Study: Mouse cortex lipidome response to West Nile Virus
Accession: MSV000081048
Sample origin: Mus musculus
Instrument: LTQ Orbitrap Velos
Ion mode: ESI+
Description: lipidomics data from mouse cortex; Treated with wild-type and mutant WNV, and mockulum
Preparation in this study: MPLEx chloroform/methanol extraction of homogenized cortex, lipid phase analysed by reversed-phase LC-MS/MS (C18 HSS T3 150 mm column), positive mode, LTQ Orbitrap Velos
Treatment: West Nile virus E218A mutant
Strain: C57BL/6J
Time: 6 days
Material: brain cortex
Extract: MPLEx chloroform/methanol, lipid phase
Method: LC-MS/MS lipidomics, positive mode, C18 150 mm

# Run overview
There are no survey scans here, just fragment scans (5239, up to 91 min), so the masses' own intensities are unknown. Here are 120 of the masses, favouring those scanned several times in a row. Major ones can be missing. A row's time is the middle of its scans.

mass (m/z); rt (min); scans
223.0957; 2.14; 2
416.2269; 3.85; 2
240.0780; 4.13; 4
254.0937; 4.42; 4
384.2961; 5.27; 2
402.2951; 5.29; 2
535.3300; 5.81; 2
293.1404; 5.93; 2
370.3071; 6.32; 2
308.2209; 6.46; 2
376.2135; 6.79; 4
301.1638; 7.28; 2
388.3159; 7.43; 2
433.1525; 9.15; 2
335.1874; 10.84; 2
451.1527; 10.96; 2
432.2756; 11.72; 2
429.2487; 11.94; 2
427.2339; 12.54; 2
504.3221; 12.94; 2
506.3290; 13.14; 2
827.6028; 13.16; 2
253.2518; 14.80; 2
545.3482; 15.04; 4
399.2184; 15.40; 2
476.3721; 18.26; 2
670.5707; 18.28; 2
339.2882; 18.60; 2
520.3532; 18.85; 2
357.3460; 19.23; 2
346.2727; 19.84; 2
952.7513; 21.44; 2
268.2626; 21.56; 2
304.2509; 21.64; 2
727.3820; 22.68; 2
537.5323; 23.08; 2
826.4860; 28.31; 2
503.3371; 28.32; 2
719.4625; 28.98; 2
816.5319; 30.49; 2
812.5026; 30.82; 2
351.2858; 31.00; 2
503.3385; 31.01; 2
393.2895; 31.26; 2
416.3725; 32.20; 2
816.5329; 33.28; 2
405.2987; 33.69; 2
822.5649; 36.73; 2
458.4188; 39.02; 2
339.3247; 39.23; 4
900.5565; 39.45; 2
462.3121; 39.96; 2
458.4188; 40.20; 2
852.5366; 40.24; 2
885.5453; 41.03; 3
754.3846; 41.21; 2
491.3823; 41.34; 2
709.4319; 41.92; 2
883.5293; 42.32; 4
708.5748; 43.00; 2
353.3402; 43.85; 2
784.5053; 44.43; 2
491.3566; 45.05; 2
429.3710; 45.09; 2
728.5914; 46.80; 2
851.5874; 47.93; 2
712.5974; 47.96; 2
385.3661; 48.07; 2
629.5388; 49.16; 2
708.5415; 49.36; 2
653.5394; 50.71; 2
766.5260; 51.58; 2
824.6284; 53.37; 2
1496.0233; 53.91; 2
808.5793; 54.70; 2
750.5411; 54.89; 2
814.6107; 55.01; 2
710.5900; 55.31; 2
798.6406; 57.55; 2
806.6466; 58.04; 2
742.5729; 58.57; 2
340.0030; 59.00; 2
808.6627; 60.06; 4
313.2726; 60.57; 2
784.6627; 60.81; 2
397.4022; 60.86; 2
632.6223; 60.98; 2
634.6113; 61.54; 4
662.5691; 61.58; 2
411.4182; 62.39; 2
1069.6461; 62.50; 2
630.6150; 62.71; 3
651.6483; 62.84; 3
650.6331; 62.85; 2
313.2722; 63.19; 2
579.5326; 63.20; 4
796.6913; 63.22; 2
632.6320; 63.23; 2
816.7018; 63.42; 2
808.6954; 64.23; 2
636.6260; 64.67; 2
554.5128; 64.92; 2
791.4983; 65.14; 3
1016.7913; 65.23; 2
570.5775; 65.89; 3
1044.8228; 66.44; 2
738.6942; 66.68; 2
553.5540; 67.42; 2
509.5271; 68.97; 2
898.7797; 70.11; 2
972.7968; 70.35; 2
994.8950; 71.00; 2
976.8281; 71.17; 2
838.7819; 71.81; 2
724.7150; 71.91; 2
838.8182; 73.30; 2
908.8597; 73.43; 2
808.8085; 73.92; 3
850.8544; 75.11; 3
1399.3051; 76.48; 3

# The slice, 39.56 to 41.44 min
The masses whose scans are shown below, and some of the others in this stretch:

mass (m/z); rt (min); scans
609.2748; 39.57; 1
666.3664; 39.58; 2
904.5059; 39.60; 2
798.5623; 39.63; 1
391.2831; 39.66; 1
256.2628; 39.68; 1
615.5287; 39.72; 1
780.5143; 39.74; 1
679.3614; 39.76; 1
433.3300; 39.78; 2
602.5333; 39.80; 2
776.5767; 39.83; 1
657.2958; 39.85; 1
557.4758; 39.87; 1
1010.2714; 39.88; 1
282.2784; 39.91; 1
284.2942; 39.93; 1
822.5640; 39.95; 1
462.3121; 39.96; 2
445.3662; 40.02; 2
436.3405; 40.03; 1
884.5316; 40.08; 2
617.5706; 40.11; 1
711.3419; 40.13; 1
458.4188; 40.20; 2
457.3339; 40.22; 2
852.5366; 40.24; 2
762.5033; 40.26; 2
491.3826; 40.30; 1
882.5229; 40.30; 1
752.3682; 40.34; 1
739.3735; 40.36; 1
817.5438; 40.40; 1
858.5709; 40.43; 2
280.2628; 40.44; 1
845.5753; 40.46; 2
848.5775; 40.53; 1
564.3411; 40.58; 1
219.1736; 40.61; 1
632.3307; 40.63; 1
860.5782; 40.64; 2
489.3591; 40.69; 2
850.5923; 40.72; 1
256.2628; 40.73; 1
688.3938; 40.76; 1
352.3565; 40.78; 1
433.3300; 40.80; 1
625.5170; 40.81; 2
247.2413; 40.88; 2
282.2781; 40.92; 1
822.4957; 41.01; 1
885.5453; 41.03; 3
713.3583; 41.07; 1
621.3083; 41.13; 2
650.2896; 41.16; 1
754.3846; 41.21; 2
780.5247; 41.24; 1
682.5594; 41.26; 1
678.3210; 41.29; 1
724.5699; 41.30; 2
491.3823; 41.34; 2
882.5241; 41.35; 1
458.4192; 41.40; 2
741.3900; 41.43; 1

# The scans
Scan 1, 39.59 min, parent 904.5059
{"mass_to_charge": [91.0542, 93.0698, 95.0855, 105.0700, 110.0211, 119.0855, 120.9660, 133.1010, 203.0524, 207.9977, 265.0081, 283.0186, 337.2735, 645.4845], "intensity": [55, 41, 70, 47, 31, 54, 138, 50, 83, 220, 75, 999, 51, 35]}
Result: By mass alone: 119.0855 C9H11+, 95.0855 C7H11+, 91.0542 C7H7+.

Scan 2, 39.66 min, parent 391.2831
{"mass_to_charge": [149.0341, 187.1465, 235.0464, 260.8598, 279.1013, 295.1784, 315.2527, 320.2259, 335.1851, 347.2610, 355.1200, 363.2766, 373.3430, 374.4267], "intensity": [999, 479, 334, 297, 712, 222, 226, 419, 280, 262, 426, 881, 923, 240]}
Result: Best ion formula, uncertain: C24H39O4+. This scan alone may not settle the call. Some main peaks are unassigned, so the spectrum may be mixed.

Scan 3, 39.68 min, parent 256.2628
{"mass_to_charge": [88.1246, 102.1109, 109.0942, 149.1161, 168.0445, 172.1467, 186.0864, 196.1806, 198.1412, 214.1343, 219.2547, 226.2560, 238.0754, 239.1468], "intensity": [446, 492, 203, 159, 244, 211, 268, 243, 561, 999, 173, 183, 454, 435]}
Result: No annotation.

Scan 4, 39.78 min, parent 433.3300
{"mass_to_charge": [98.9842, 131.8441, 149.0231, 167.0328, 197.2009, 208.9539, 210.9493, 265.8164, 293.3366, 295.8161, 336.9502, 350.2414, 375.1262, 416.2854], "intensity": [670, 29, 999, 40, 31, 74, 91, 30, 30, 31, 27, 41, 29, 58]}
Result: Best ion formula, uncertain: C27H45O4+. Confidence 0.58.
Ranked candidates for C27H44O4 [M+H]+:
2-O-decyl 1-O-nonyl benzene-1,2-dicarboxylate, CCCCCCCCCCOC(=O)c1ccccc1C(=O)OCCCCCCCCC, p=0.16
none of these, p=0.84
Annotated peaks:
149.0231 C8H5O3+

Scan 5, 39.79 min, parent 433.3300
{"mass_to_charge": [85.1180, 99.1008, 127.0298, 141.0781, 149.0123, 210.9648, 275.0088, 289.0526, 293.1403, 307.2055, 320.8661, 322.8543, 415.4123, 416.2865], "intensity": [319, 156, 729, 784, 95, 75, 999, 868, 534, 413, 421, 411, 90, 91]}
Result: Best ion formula, uncertain: C27H45O4+. Another ion of the same compound would help confirm this. Some main peaks are unassigned, so the spectrum may be mixed.

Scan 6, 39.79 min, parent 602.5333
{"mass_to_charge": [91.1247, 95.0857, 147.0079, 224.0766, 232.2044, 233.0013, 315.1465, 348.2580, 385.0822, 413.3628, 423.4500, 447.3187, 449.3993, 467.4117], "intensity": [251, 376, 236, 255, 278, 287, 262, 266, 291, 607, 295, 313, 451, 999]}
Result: By mass alone: 95.0857 C7H11+. Ranked ion formulas (unconfirmed): C35H72NO6+ 0.13.

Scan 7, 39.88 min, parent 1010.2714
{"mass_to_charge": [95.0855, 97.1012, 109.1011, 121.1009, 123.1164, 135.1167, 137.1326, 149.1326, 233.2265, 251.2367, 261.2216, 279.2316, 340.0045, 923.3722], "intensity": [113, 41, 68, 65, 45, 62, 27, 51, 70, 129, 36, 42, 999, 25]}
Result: By mass alone: 149.1326 C11H17+, 135.1167 C10H15+, 121.1009 C9H13+, 109.1011 C8H13+, 95.0855 C7H11+.

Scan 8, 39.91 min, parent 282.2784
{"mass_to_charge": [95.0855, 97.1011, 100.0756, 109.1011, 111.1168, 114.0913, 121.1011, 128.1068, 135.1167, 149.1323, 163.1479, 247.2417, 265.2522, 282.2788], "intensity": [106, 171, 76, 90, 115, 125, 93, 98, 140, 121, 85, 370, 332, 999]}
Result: Tentatively the lipid FA 18:1 amide (C18H35NO, [M+H]+). Confidence 0.53.
Annotated peaks:
282.2788 C18H36NO+ precursor
265.2522 C18H33O+ (NH3 lost)
247.2417 C18H31+ (H2O + NH3 lost)
149.1323 C11H17+
135.1167 C10H15+
128.1068 C7H14NO+
121.1011 C9H13+
114.0913 C6H12NO+
111.1168 C8H15+
109.1011 C8H13+
100.0756 C5H10NO+
97.1011 C7H13+
95.0855 C7H11+

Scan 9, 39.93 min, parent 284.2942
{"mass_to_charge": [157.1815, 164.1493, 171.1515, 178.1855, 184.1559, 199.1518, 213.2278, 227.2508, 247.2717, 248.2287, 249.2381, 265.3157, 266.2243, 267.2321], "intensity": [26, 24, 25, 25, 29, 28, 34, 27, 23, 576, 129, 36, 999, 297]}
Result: Best ion formula, uncertain: C18H38NO+. Some main peaks are unassigned, so the spectrum may be mixed.

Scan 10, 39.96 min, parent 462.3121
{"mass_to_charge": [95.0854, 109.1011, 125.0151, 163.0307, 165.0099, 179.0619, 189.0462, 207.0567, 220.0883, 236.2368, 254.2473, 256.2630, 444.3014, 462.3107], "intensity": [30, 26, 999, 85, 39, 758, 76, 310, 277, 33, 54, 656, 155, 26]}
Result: Ranked ion formulas (unconfirmed): C27H45NO3P+ 0.85; C28H45ClNO2+ 0.15. Top candidate: [M+H]+ of C27H44NO3P.

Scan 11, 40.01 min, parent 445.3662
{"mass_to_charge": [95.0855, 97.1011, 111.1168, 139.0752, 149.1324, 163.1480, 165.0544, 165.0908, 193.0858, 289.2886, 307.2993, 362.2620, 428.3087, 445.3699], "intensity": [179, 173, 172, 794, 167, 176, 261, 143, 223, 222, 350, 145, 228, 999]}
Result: Ion formula C29H49O3+; adduct and structure open. Confidence 0.91.
Annotated peaks:
445.3699 C29H49O3+ precursor
307.2993 C21H39O+
289.2886 C21H37+
193.0858 C11H13O3+
165.0908 C10H13O2+
165.0544 C9H9O3+
163.1480 C12H19+
149.1324 C11H17+
139.0752 C8H11O2+
111.1168 C8H15+
97.1011 C7H13+
95.0855 C7H11+

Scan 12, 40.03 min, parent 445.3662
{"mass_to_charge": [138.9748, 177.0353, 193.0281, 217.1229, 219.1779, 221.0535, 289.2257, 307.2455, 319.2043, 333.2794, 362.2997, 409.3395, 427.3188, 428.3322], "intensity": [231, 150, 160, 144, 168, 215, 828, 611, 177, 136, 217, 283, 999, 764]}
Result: Best ion formula, uncertain: C29H49O3+. This scan alone may not settle the call. Some main peaks are unassigned, so the spectrum may be mixed.

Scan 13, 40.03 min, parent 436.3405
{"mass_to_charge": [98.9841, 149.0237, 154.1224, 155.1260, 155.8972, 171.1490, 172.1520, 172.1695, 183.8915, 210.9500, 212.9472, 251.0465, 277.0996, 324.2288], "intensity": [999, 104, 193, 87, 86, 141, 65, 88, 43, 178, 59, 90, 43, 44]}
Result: Best ion formula, uncertain: C26H46NO4+. Another ion of the same compound would help confirm this. Some main peaks are unassigned, so the spectrum may be mixed.

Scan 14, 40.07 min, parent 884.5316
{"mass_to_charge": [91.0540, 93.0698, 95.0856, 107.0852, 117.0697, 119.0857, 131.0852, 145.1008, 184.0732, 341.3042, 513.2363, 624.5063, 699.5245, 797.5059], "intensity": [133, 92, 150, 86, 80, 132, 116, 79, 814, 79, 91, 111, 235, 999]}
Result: By mass alone: 145.1008 C11H13+, 131.0852 C10H11+, 119.0857 C9H11+, 117.0697 C9H9+, 107.0852 C8H11+, 95.0856 C7H11+, 93.0698 C7H9+, 91.0540 C7H7+.

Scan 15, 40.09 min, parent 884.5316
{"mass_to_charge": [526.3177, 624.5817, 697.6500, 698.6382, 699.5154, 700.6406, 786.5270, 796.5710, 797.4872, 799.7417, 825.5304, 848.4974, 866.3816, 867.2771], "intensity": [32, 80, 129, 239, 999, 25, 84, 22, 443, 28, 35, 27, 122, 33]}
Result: Best ion formula, uncertain: C46H78NO15+. This scan alone may not settle the call.

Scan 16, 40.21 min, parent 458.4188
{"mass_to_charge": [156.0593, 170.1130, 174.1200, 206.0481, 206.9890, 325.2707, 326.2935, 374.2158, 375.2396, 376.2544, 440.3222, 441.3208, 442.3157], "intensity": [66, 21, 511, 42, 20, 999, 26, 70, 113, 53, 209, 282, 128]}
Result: Ion formula C27H56NO4+; adduct and structure open. This scan alone may not settle the call. Some main peaks are unassigned, so the spectrum may be mixed.

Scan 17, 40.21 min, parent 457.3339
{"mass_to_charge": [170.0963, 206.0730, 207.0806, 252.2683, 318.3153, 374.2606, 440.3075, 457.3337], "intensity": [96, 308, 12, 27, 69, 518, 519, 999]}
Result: Precursor loses NH3 to 440.3075. By mass alone: 170.0963 C12H12N+. Ranked ion formulas (unconfirmed): C29H46ClN2+ 0.17.

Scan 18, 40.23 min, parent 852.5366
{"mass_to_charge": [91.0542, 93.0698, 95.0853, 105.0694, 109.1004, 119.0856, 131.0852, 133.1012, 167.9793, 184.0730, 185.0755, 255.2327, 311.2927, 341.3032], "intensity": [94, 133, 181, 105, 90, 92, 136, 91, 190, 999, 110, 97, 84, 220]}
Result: Best ion formula, uncertain: C46H79NO11P+. Confidence 0.55. Class: Glycerophospholipids.
Annotated peaks:
255.2327 C16H31O2+
184.0730 C5H15NO4P+
133.1012 C10H13+
131.0852 C10H11+
119.0856 C9H11+
109.1004 C8H13+
105.0694 C8H9+
95.0853 C7H11+
93.0698 C7H9+
91.0542 C7H7+

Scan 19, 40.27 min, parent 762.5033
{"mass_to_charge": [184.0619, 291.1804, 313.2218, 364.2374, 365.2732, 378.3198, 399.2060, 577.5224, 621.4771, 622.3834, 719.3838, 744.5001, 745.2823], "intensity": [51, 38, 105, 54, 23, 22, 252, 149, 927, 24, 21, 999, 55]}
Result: Ion formula C43H73NO8P+; adduct and structure open. This scan alone may not settle the call.

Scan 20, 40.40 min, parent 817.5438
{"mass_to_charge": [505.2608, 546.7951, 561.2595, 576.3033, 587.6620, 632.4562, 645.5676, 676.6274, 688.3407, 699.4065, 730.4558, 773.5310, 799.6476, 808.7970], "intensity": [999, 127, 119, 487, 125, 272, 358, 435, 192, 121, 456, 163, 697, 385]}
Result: Best ion formula, uncertain: C48H73N4O7+. Another ion of the same compound would help confirm this.

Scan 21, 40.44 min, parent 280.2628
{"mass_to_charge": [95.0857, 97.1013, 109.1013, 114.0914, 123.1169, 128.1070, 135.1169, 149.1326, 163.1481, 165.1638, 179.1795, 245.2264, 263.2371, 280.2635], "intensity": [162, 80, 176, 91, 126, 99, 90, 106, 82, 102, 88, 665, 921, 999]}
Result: C18H34NO+; most likely C18H33NO as [M+H]+. No structure assigned. Confidence 0.88. Class: Fatty Acyls.
Annotated peaks:
280.2635 C18H34NO+ precursor
263.2371 C18H31O+ (NH3 lost)
245.2264 C18H29+ (H2O + NH3 lost)
179.1795 C13H23+
165.1638 C12H21+
163.1481 C12H19+
149.1326 C11H17+
135.1169 C10H15+
128.1070 C7H14NO+
123.1169 C9H15+
114.0914 C6H12NO+
109.1013 C8H13+
97.1013 C7H13+
95.0857 C7H11+

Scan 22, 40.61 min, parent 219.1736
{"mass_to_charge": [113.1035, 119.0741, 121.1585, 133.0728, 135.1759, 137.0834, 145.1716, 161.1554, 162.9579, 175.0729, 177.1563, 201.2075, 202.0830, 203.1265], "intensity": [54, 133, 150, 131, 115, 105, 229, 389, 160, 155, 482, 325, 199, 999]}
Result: Best ion formula, uncertain: C15H23O+. This scan alone may not settle the call. Some main peaks are unassigned, so the spectrum may be mixed.

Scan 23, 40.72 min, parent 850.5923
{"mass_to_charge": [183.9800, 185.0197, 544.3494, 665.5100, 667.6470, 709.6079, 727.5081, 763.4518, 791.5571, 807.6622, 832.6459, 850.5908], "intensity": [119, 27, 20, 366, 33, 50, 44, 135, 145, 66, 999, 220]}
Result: Best ion formula, uncertain: C48H85NO9P+. This scan alone may not settle the call. Some main peaks are unassigned, so the spectrum may be mixed.

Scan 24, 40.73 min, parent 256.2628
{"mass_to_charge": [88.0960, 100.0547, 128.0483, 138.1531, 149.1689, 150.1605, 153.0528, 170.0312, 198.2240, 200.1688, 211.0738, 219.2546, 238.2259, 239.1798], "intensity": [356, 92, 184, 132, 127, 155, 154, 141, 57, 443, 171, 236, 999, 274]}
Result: Best ion formula, uncertain: C16H34NO+. This scan alone may not settle the call. Some main peaks are unassigned, so the spectrum may be mixed.

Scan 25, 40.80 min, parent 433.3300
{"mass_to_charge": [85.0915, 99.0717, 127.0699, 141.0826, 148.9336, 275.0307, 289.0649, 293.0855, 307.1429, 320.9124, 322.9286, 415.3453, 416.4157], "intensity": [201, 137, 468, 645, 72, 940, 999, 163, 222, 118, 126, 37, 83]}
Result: Best ion formula, uncertain: C27H45O4+. Another ion of the same compound would help confirm this. Some main peaks are unassigned, so the spectrum may be mixed.

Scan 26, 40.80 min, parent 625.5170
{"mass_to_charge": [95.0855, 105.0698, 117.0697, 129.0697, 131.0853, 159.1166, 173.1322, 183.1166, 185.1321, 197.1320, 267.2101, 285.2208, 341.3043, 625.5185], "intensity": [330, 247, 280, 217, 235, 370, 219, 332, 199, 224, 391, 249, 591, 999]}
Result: C41H69O4+; most likely C41H70O5 as [M+H-H2O]+. No structure assigned. Confidence 0.84. Class: Glycerolipids.
Annotated peaks:
625.5185 C41H69O4+ precursor
341.3043 C21H41O3+
285.2208 C20H29O+
267.2101 C20H27+
197.1320 C15H17+
185.1321 C14H17+
183.1166 C14H15+
173.1322 C13H17+
159.1166 C12H15+
131.0853 C10H11+
129.0697 C10H9+
117.0697 C9H9+
105.0698 C8H9+
95.0855 C7H11+

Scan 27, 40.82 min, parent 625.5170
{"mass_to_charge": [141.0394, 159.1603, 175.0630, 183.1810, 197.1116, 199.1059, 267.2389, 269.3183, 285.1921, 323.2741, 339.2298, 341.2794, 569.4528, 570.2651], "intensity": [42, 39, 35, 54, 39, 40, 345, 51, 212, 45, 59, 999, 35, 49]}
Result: Best ion formula, uncertain: C41H69O4+. This scan alone may not settle the call. Some main peaks are unassigned, so the spectrum may be mixed.

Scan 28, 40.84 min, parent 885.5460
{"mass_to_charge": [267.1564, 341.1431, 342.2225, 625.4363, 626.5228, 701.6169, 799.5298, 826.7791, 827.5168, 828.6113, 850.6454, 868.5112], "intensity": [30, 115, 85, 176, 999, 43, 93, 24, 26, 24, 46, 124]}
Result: Ion formula C47H82O13P+; adduct and structure open. This scan alone may not settle the call.

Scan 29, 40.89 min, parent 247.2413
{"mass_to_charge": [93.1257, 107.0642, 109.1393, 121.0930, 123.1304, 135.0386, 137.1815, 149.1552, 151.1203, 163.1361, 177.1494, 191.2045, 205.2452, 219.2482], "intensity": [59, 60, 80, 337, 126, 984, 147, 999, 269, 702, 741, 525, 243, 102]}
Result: Ion formula C18H31+; adduct and structure open. This scan alone may not settle the call. Some main peaks are unassigned, so the spectrum may be mixed.

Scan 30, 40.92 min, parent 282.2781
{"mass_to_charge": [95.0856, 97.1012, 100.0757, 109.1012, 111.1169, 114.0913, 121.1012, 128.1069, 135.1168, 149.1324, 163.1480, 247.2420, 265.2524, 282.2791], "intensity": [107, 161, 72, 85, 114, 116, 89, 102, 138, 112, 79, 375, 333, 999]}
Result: Tentatively the lipid FA 18:1 amide (C18H35NO, [M+H]+). Confidence 0.50.
Annotated peaks:
282.2791 C18H36NO+ precursor
265.2524 C18H33O+ (NH3 lost)
247.2420 C18H31+ (H2O + NH3 lost)
149.1324 C11H17+
135.1168 C10H15+
128.1069 C7H14NO+
121.1012 C9H13+
114.0913 C6H12NO+
111.1169 C8H15+
109.1012 C8H13+
100.0757 C5H10NO+
97.1012 C7H13+
95.0856 C7H11+

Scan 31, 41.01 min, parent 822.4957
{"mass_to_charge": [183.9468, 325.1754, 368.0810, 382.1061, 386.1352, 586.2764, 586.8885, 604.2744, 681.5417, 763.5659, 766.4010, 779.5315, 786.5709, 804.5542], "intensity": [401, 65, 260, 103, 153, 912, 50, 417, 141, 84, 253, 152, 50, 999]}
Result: Best ion formula, uncertain: C48H69N3NaO7+. This scan alone may not settle the call.

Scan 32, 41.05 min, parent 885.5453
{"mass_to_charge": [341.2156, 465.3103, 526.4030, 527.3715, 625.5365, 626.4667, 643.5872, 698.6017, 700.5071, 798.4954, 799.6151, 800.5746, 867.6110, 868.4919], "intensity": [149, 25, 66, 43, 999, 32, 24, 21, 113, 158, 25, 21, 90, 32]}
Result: C47H82O13P+; most likely C47H81O13P as [M+H]+. No structure assigned. Confidence 0.92. Class: Glycerophospholipids. This scan alone may not settle the call.
Annotated peaks:
700.5071 C46H68O5+•
625.5365 C45H69O+
341.2156 C15H33O8+

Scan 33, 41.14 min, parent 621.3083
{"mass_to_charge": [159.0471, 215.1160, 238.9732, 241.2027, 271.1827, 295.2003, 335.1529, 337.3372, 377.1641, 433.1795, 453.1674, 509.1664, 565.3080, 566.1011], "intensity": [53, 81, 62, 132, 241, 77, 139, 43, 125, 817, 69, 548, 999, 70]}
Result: Ion formula C33H51O7P2+; adduct and structure open. This scan alone may not settle the call.

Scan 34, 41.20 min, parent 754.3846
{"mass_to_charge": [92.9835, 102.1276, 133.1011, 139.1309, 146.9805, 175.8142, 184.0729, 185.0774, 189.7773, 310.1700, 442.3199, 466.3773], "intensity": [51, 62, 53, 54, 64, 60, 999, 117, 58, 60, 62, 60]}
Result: By mass alone: 133.1011 C10H13+, 102.1276 C6H16N+.

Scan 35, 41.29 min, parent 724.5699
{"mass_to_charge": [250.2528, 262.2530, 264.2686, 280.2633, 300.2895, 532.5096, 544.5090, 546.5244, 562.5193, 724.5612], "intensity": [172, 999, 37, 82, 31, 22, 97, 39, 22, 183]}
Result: Tentatively the lipid HexCer 36:3;O2 (C42H77NO8, [M+H]+). Confidence 0.64.
Annotated peaks:
544.5090 C36H66NO2+
280.2633 C18H34NO+
262.2530 C18H32N+
250.2528 C17H32N+

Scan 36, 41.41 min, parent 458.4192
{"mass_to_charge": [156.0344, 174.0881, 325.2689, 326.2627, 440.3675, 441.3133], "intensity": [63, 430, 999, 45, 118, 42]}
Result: Ion formula C27H56NO4+; adduct and structure open. This scan alone may not settle the call. Some main peaks are unassigned, so the spectrum may be mixed.

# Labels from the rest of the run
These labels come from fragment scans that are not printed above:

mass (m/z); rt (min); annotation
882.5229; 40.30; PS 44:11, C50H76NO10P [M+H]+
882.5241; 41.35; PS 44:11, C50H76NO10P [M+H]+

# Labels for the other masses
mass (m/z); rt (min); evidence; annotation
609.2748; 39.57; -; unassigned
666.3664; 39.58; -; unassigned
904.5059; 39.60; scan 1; unassigned
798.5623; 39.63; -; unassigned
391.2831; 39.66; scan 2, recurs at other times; tentatively C24H39O4+ (the spectrum may be mixed) (perhaps background, or a peak's tail)
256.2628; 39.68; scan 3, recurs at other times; unassigned (perhaps background, or a peak's tail)
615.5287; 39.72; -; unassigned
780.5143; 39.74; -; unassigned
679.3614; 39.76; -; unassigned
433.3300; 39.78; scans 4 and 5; tentatively C27H45O4+
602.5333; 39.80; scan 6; unassigned
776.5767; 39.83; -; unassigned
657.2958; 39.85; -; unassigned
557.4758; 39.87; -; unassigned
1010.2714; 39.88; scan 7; unassigned
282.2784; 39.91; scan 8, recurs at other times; tentatively FA 18:1 amide, C18H35NO [M+H]+, usually a lab contaminant (perhaps background, or a peak's tail)
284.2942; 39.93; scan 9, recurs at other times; tentatively C18H38NO+ (the spectrum may be mixed) (perhaps background, or a peak's tail)
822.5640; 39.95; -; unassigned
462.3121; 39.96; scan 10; unassigned
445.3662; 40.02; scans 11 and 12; C29H49O3+
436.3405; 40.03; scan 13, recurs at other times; tentatively C26H46NO4+ (the spectrum may be mixed) (perhaps background, or a peak's tail)
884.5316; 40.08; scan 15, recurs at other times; tentatively C46H78NO15+ (perhaps background, or a peak's tail)
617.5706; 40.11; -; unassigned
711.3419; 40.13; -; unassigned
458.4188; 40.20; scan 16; probably C27H56NO4+ (the spectrum may be mixed)
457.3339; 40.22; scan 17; unassigned
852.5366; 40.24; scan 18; tentatively C46H79NO11P+
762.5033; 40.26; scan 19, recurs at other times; probably C43H73NO8P+ (perhaps background, or a peak's tail)
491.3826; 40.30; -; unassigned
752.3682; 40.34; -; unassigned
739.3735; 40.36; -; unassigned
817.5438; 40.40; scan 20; tentatively C48H73N4O7+
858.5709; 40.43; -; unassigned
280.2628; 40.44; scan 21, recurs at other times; probably C18H33NO [M+H]+ (perhaps background, or a peak's tail)
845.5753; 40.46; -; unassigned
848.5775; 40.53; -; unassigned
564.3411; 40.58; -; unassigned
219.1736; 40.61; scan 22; tentatively C15H23O+ (the spectrum may be mixed)
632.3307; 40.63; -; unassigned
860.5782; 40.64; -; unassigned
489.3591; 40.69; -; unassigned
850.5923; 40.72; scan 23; tentatively C48H85NO9P+ (the spectrum may be mixed)
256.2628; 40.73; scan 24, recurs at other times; tentatively C16H34NO+ (the spectrum may be mixed) (perhaps background, or a peak's tail)
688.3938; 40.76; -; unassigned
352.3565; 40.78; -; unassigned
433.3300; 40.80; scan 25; tentatively C27H45O4+ (the spectrum may be mixed)
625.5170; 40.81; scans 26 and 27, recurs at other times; probably C41H70O5 [M+H-H2O]+ (perhaps background, or a peak's tail)
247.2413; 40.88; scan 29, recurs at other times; probably C18H31+ (the spectrum may be mixed) (perhaps background, or a peak's tail)
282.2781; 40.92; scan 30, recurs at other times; tentatively FA 18:1 amide, C18H35NO [M+H]+, usually a lab contaminant (perhaps background, or a peak's tail)
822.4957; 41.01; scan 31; tentatively C48H69N3NaO7+
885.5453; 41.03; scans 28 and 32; probably C47H81O13P [M+H]+
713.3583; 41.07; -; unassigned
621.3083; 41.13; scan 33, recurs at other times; probably C33H51O7P2+ (perhaps background, or a peak's tail)
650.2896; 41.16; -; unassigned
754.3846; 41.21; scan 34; unassigned
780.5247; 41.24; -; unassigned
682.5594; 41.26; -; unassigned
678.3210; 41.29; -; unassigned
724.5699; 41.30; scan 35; tentatively HexCer 36:3;O2, C42H77NO8 [M+H]+
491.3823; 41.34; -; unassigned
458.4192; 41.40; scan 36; probably C27H56NO4+ (the spectrum may be mixed)
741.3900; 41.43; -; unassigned